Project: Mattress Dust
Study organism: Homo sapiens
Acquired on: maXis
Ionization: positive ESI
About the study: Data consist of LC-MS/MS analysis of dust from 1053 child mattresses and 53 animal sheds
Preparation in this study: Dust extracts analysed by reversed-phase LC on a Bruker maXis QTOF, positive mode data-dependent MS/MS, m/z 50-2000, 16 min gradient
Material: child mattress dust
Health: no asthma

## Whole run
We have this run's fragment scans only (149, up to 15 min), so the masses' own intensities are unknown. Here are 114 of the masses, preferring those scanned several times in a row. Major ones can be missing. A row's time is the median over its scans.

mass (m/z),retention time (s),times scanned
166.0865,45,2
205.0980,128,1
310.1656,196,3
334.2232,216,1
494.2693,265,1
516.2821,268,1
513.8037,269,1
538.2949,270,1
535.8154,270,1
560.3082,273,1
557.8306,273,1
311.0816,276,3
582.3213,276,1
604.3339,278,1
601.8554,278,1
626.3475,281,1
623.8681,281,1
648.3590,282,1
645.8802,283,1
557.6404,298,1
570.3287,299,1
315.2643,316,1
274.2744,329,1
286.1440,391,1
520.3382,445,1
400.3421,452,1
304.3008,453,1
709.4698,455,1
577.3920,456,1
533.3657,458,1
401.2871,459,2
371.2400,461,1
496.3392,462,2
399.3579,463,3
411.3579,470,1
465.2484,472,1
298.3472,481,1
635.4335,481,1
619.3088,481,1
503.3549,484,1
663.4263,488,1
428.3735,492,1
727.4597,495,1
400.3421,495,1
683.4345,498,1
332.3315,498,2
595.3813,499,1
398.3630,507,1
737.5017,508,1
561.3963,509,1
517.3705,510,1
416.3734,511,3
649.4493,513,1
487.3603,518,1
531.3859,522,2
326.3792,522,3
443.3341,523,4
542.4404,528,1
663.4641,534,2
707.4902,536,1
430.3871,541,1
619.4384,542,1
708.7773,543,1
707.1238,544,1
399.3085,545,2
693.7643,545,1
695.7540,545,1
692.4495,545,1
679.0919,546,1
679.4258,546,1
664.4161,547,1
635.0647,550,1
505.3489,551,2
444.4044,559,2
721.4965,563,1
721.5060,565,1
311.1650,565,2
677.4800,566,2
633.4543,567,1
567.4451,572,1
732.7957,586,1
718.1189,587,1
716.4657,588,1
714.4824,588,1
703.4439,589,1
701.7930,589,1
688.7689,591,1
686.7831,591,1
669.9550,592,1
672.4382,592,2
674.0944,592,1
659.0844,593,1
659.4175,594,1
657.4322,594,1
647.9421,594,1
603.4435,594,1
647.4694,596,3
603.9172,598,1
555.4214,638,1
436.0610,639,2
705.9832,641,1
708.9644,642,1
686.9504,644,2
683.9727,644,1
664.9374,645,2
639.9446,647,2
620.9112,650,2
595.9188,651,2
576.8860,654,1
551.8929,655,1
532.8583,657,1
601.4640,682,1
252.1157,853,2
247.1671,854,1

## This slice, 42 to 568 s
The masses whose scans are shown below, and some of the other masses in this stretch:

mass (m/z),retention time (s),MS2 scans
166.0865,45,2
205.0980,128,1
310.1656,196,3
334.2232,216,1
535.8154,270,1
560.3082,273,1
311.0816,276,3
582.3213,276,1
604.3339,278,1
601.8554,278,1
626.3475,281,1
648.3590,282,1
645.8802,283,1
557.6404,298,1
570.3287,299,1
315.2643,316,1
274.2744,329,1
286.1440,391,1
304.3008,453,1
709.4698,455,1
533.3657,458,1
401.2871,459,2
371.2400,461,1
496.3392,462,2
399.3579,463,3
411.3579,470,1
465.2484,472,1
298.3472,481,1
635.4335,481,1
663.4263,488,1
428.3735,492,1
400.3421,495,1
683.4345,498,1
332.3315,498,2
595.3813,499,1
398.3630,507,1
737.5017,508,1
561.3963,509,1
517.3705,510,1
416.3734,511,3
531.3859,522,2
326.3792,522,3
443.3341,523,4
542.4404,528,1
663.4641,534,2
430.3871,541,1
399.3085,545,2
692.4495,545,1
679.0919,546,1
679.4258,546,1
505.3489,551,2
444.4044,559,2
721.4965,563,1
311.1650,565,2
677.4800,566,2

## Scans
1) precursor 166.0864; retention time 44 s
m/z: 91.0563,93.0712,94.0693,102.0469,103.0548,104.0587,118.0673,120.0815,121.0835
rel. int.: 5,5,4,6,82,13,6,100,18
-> Tentatively Phenylalanine, NC(Cc1ccccc1)C(=O)O or a related isomer (C9H11NO2, [M+H]+). Confidence 0.53.
Fragment ions: m/z 120.0815 C8H10N+ (loss of CH2O2); m/z 103.0548 C8H7+ (loss of CH5NO2); m/z 93.0712 C7H9+ (loss of C2H3NO2)
Chance of each structure for C9H11NO2 [M+H]+: 0.35 Phenylalanine, NC(Cc1ccccc1)C(=O)O; 0.65 not listed

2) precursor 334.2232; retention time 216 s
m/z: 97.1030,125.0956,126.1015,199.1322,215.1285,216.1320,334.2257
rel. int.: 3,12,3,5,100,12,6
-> Candidate ion formulas, none certain: C16H32NO6+ 0.51. Assuming C16H32NO6+: fragments: 215.1285 C11H19O4+, 199.1322 C11H19O3+, 125.0956 C8H13O+.

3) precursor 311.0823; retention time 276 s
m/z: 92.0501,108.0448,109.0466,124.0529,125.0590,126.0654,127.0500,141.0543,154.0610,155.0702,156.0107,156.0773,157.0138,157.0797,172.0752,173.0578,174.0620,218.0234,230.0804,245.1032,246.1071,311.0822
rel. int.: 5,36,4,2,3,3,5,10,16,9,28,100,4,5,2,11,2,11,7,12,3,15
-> [M+H]+ of C12H14N4O4S, probably Sulfadimethoxine, COc1cc(NS(=O)(=O)c2ccc(N)cc2)nc(OC)n1. Confidence 0.78. Likely class: Benzene and substituted derivatives.
Fragment ions: m/z 311.0822 C12H15N4O4S+ (precursor); m/z 245.1032 C12H13N4O2+ (loss of H2O2S); m/z 218.0234 C6H8N3O4S+ (loss of C6H7N); m/z 156.0773 C6H10N3O2+; m/z 156.0107 C6H6NO2S+; m/z 155.0702 C8H11O3+; m/z 154.0610 C6H8N3O2+; m/z 141.0543 C7H9O3+; m/z 127.0500 C5H7N2O2+; m/z 108.0448 C6H6NO+; m/z 92.0501 C6H6N+
Chance of each structure for C12H14N4O4S [M+H]+: 0.78 Sulfadimethoxine, COc1cc(NS(=O)(=O)c2ccc(N)cc2)nc(OC)n1; 0.09 sulphamoprine, COc1cc(OC)nc(NS(=O)(=O)c2ccc(N)cc2)n1; 0.05 Sulfadoxine, COc1ncnc(NS(=O)(=O)c2ccc(N)cc2)c1OC; 0.08 not listed

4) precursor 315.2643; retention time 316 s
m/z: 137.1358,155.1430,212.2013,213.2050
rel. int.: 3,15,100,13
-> [M+H]+ of C17H34N2O3; best candidate, uncertain: 2-[3-(decanoylamino)propyl-dimethylazaniumyl]acetate, CCCCCCCCCC(=O)NCCC[N+](C)(C)CC(=O)[O-]. Confidence 0.54.
Fragment ions: m/z 212.2013 C13H26NO+; m/z 155.1430 C10H19O+
Chance of each structure for C17H34N2O3 [M+H]+: 0.54 2-[3-(decanoylamino)propyl-dimethylazaniumyl]acetate, CCCCCCCCCC(=O)NCCC[N+](C)(C)CC(=O)[O-]; 0.46 not listed

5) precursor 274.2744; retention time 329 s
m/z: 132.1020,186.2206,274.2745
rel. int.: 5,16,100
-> Likely formula C16H36NO2 ([M]+, ion C16H36NO2+). This scan alone may not settle the call. Confidence 0.91.
Fragment ions: m/z 274.2745 C16H36NO2+ (precursor); m/z 186.2206 C12H28N+ (loss of C4H8O2); m/z 132.1020 C6H14NO2+
Chance of each structure for C16H36NO2 [M]+: 0.17 decyl-[2-(2-hydroxyethoxy)ethyl]-dimethylazanium, CCCCCCCCCC[N+](C)(C)CCOCCO; 0.12 decyl-(2-hydroxy-3-methoxypropyl)-dimethylazanium, CCCCCCCCCC[N+](C)(C)CC(O)COC; 0.03 CCCCCCCCCC[N+](C)(C)CCC(O)CO (in silico); 0.68 not listed

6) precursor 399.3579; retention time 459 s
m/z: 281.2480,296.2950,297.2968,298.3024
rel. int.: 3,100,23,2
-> [M+H]+ of C23H46N2O3; probably pendecamaine, CCCCCCCCCCCCCCCC(=O)NCCC[N+](C)(C)CC(=O)[O-] or a near isomer. Confidence 0.80. Likely class: Carboxylic acids and derivatives.
Fragment ions: m/z 296.2950 C19H38NO+

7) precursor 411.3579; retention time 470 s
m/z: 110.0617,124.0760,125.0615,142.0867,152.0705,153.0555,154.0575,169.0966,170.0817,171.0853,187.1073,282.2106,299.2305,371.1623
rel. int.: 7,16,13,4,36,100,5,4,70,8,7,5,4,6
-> Low-mass fragments fit 125.0615 C7H9O2+, 110.0617 C6H8NO+.

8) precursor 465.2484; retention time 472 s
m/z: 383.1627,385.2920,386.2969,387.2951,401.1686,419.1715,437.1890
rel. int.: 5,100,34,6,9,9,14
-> Tentatively CCCCCCCCCCCCOCCOCCOCCOCCOS(=O)(=O)O or a related isomer (C20H42O8S, [M+Na]+). Confidence 0.66.
Fragment ions: m/z 385.2920 C20H42NaO5+ (loss of SO3)

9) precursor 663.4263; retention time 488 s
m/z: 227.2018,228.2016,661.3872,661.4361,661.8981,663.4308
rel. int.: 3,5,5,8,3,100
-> Tentative composition C32H64NaO12+. This scan alone may not settle the call.

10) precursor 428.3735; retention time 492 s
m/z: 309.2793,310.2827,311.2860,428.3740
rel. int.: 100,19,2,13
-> Tentatively CCCCCCCCC=CCCCCCCCC(=O)OCC[N+](C)(CCO)CCO or a related isomer (C25H50NO4, [M]+). Confidence 0.59.
Fragment ions: m/z 428.3740 C25H50NO4+ (precursor); m/z 309.2793 C20H37O2+

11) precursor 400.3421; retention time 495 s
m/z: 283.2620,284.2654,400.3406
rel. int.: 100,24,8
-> Tentative composition C23H46NO4+. Confidence 0.76.
Fragment ions: m/z 400.3406 C23H46NO4+ (precursor); m/z 283.2620 C18H35O2+

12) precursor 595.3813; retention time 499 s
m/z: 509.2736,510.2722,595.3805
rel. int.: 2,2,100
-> Ion formula C33H55O9+; adduct and structure open. This scan alone may not settle the call. Confidence 0.91.
Fragment ions: m/z 595.3805 C33H55O9+ (precursor); m/z 509.2736 C27H41O9+ (loss of C6H14)

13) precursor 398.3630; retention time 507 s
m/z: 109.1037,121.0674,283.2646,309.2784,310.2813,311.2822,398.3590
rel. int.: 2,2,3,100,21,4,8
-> Tentatively CCCCCCCCC=CCCCCCCCC(=O)OCC[N+](C)(C)CCO or a related isomer (C24H48NO3, [M]+). Confidence 0.58. Likely class: Fatty Acyls.
Fragment ions: m/z 398.3590 C24H48NO3+ (precursor); m/z 309.2784 C20H37O2+ (loss of C4H11NO)

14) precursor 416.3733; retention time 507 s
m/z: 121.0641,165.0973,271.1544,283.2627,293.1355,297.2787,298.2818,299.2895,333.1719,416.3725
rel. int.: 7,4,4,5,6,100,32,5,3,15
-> Tentative composition C24H50NO4+. Confidence 0.75.
Fragment ions: m/z 416.3725 C24H50NO4+ (precursor); m/z 297.2787 C19H37O2+; m/z 283.2627 C18H35O2+; m/z 121.0641 C8H9O+
Chance of each structure for C24H50NO4 [M]+: 0.11 CCCCCCCCCCCCCCCCC(=O)OCC[N+](C)(CCO)CCO (in silico); 0.89 not listed

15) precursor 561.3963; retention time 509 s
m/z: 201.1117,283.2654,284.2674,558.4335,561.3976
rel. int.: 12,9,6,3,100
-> Tentatively Octaethylene glycol monododecyl ether, CCCCCCCCCCCCOCCOCCOCCOCCOCCOCCOCCOCCO or a related isomer (C28H58O9, [M+Na]+). Another ion of the same compound would help confirm this. Confidence 0.54.
Fragment ions: m/z 561.3976 C28H58NaO9+ (precursor); m/z 283.2654 C18H35O2+

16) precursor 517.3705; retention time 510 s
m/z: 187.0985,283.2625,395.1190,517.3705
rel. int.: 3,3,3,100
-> Tentatively Dodecylheptaglycol, CCCCCCCCCCCCOCCOCCOCCOCCOCCOCCOCCO or a related isomer (C26H54O8, [M+Na]+). Confidence 0.59. Likely class: Organooxygen compounds. Another ion of the same compound would help confirm this.
Fragment ions: m/z 517.3705 C26H54NaO8+ (precursor); m/z 283.2625 C18H35O2+; m/z 187.0985 C9H15O4+

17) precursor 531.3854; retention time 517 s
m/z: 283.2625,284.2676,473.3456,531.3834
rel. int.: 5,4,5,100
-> Tentative composition C27H56NaO8+. Another ion of the same compound would help confirm this. Confidence 0.73.
Fragment ions: m/z 531.3834 C27H56NaO8+ (precursor); m/z 283.2625 C18H35O2+

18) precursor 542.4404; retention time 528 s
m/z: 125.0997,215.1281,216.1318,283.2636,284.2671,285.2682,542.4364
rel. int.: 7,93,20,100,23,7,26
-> Tentative composition C31H60NO6+. Confidence 0.67.
Fragment ions: m/z 542.4364 C31H60NO6+ (precursor); m/z 283.2636 C18H35O2+; m/z 215.1281 C11H19O4+
Chance of each structure for C31H60NO6 [M]+: 0.15 CCCCCCCCCCCCCCCC(=O)OCC[N+](C)(C)CCOC(=O)CCCCCCCC(=O)O (in silico); 0.85 not listed

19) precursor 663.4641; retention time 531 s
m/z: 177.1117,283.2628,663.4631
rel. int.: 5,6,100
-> Tentatively C13-Alcohol-10-ethoxylate, CCCCCCCCCCCCCOCCOCCOCCOCCOCCOCCOCCOCCOCCOCCO or a related isomer (C33H68O11, [M+Na]+). Confidence 0.51. Likely class: Organooxygen compounds. Another ion of the same compound would help confirm this.
Fragment ions: m/z 663.4631 C33H68NaO11+ (precursor); m/z 283.2628 C18H35O2+

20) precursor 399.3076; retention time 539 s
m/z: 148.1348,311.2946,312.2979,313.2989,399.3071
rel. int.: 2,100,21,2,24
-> Tentatively 2-[2-[2-(2-tridecan-7-yloxyethoxy)ethoxy]ethoxy]ethanol, CCCCCCC(CCCCCC)OCCOCCOCCOCCO or a related isomer (C21H44O5, [M+Na]+). Confidence 0.51. Likely class: Organooxygen compounds. Another ion of the same compound would help confirm this.
Fragment ions: m/z 399.3071 C21H44NaO5+ (precursor); m/z 311.2946 C20H39O2+

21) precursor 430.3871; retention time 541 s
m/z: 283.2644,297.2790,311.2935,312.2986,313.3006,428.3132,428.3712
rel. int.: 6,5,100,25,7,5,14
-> Tentatively bis(2-hydroxyethyl)-methyl-(2-octadecanoyloxyethyl)azanium, CCCCCCCCCCCCCCCCCC(=O)OCC[N+](C)(CCO)CCO or a related isomer (C25H52NO4, [M]+). Confidence 0.61.
Fragment ions: m/z 311.2935 C20H39O2+; m/z 297.2790 C19H37O2+; m/z 283.2644 C18H35O2+

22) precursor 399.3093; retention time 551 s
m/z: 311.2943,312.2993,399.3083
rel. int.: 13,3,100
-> Tentatively 2-[2-[2-(2-tridecan-7-yloxyethoxy)ethoxy]ethoxy]ethanol, CCCCCCC(CCCCCC)OCCOCCOCCOCCO or a related isomer (C21H44O5, [M+Na]+). Confidence 0.51. Likely class: Organooxygen compounds. Another ion of the same compound would help confirm this.
Fragment ions: m/z 399.3083 C21H44NaO5+ (precursor); m/z 311.2943 C20H39O2+

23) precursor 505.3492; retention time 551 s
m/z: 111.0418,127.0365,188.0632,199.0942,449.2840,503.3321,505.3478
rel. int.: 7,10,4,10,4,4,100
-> Tentative composition C28H50NaO6+. This scan alone may not settle the call. Confidence 0.72.
Fragment ions: m/z 505.3478 C28H50NaO6+ (precursor); m/z 449.2840 C24H42NaO6+ (loss of C4H8); m/z 127.0365 C4H8NaO3+; m/z 111.0418 C4H8NaO2+

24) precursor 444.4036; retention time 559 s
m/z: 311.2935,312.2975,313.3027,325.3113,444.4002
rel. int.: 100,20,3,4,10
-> Tentative composition C26H54NO4+. Confidence 0.68.
Fragment ions: m/z 444.4002 C26H54NO4+ (precursor); m/z 311.2935 C20H39O2+
Chance of each structure for C26H54NO4 [M]+: 0.11 CCCCCCCCCCCCCCCCCC(=O)OCC[N+](C)(C)CCOCCO (in silico); 0.89 not listed

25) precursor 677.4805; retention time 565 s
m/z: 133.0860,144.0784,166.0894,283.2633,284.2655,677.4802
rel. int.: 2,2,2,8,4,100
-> Tentatively CCCCCCCCCCCCCCOCCOCCOCCOCCOCCOCCOCCOCCOCCOCCO or a related isomer (C34H70O11, [M+Na]+). Confidence 0.50. Likely class: Organooxygen compounds. Another ion of the same compound would help confirm this.
Fragment ions: m/z 677.4802 C34H70NaO11+ (precursor); m/z 283.2633 C18H35O2+

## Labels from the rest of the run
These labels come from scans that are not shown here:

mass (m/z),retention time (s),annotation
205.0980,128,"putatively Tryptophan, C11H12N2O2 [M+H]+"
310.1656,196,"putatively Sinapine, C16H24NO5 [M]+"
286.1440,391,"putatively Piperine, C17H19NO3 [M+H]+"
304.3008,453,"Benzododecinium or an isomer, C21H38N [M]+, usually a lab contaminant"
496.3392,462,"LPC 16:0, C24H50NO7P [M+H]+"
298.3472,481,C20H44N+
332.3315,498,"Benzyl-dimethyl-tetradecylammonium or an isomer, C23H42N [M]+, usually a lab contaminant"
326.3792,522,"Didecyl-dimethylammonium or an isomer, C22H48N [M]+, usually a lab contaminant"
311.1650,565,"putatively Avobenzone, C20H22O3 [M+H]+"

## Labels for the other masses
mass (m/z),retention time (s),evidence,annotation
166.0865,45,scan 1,"tentatively Phenylalanine or an isomer, C9H11NO2 [M+H]+"
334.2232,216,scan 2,no label
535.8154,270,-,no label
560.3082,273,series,"likely an ethoxylated polymer, one of a series with steps of C2H4O"
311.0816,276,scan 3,"likely Sulfadimethoxine, C12H14N4O4S [M+H]+, often an added standard"
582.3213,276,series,"likely an ethoxylated polymer, one of a series with steps of C2H4O"
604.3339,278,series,"likely an ethoxylated polymer, one of a series with steps of C2H4O"
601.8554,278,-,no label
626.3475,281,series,"likely an ethoxylated polymer, one of a series with steps of C2H4O"
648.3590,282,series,"likely an ethoxylated polymer, one of a series with steps of C2H4O"
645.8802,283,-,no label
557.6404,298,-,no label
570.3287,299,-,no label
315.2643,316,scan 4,"tentatively 2-[3-(decanoylamino)propyl-dimethylazaniumyl]acetate, C17H34N2O3 [M+H]+, usually a lab contaminant"
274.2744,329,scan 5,probably C16H36NO2 [M]+
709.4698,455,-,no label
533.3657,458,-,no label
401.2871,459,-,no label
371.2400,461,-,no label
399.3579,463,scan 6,"likely pendecamaine or an isomer, C23H46N2O3 [M+H]+, usually a lab contaminant"
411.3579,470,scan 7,no label
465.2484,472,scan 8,"tentatively CCCCCCCCCCCCOCCOCCOCCOCCOS(=O)(=O)O or an isomer, C20H42O8S [M+Na]+, usually a lab contaminant"
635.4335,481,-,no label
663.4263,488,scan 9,tentatively C32H64NaO12+
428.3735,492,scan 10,"tentatively CCCCCCCCC=CCCCCCCCC(=O)OCC[N+](C)(CCO)CCO or an isomer, C25H50NO4 [M]+, usually a lab contaminant"
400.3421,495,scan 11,tentatively C23H46NO4+
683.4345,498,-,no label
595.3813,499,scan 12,probably C33H55O9+
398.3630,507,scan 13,"tentatively CCCCCCCCC=CCCCCCCCC(=O)OCC[N+](C)(C)CCO or an isomer, C24H48NO3 [M]+, usually a lab contaminant"
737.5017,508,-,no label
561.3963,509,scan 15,"tentatively Octaethylene glycol monododecyl ether or an isomer, C28H58O9 [M+Na]+, usually a lab contaminant"
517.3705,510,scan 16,"tentatively Dodecylheptaglycol or an isomer, C26H54O8 [M+Na]+, usually a lab contaminant"
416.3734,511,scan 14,tentatively C24H50NO4+
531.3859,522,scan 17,tentatively C27H56NaO8+
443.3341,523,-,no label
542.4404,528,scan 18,tentatively C31H60NO6+
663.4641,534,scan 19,"tentatively C13-Alcohol-10-ethoxylate or an isomer, C33H68O11 [M+Na]+, usually a lab contaminant"
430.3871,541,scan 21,"tentatively bis(2-hydroxyethyl)-methyl-(2-octadecanoyloxyethyl)azanium or an isomer, C25H52NO4 [M]+, usually a lab contaminant"
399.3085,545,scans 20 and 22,"tentatively 2-[2-[2-(2-tridecan-7-yloxyethoxy)ethoxy]ethoxy]ethanol or an isomer, C21H44O5 [M+Na]+, usually a lab contaminant"
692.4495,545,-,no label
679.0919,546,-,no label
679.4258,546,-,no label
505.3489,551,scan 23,tentatively C28H50NaO6+
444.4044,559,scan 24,tentatively C26H54NO4+
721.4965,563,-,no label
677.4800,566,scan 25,"tentatively CCCCCCCCCCCCCCOCCOCCOCCOCCOCCOCCOCCOCCOCCOCCO or an isomer, C34H70O11 [M+Na]+, usually a lab contaminant"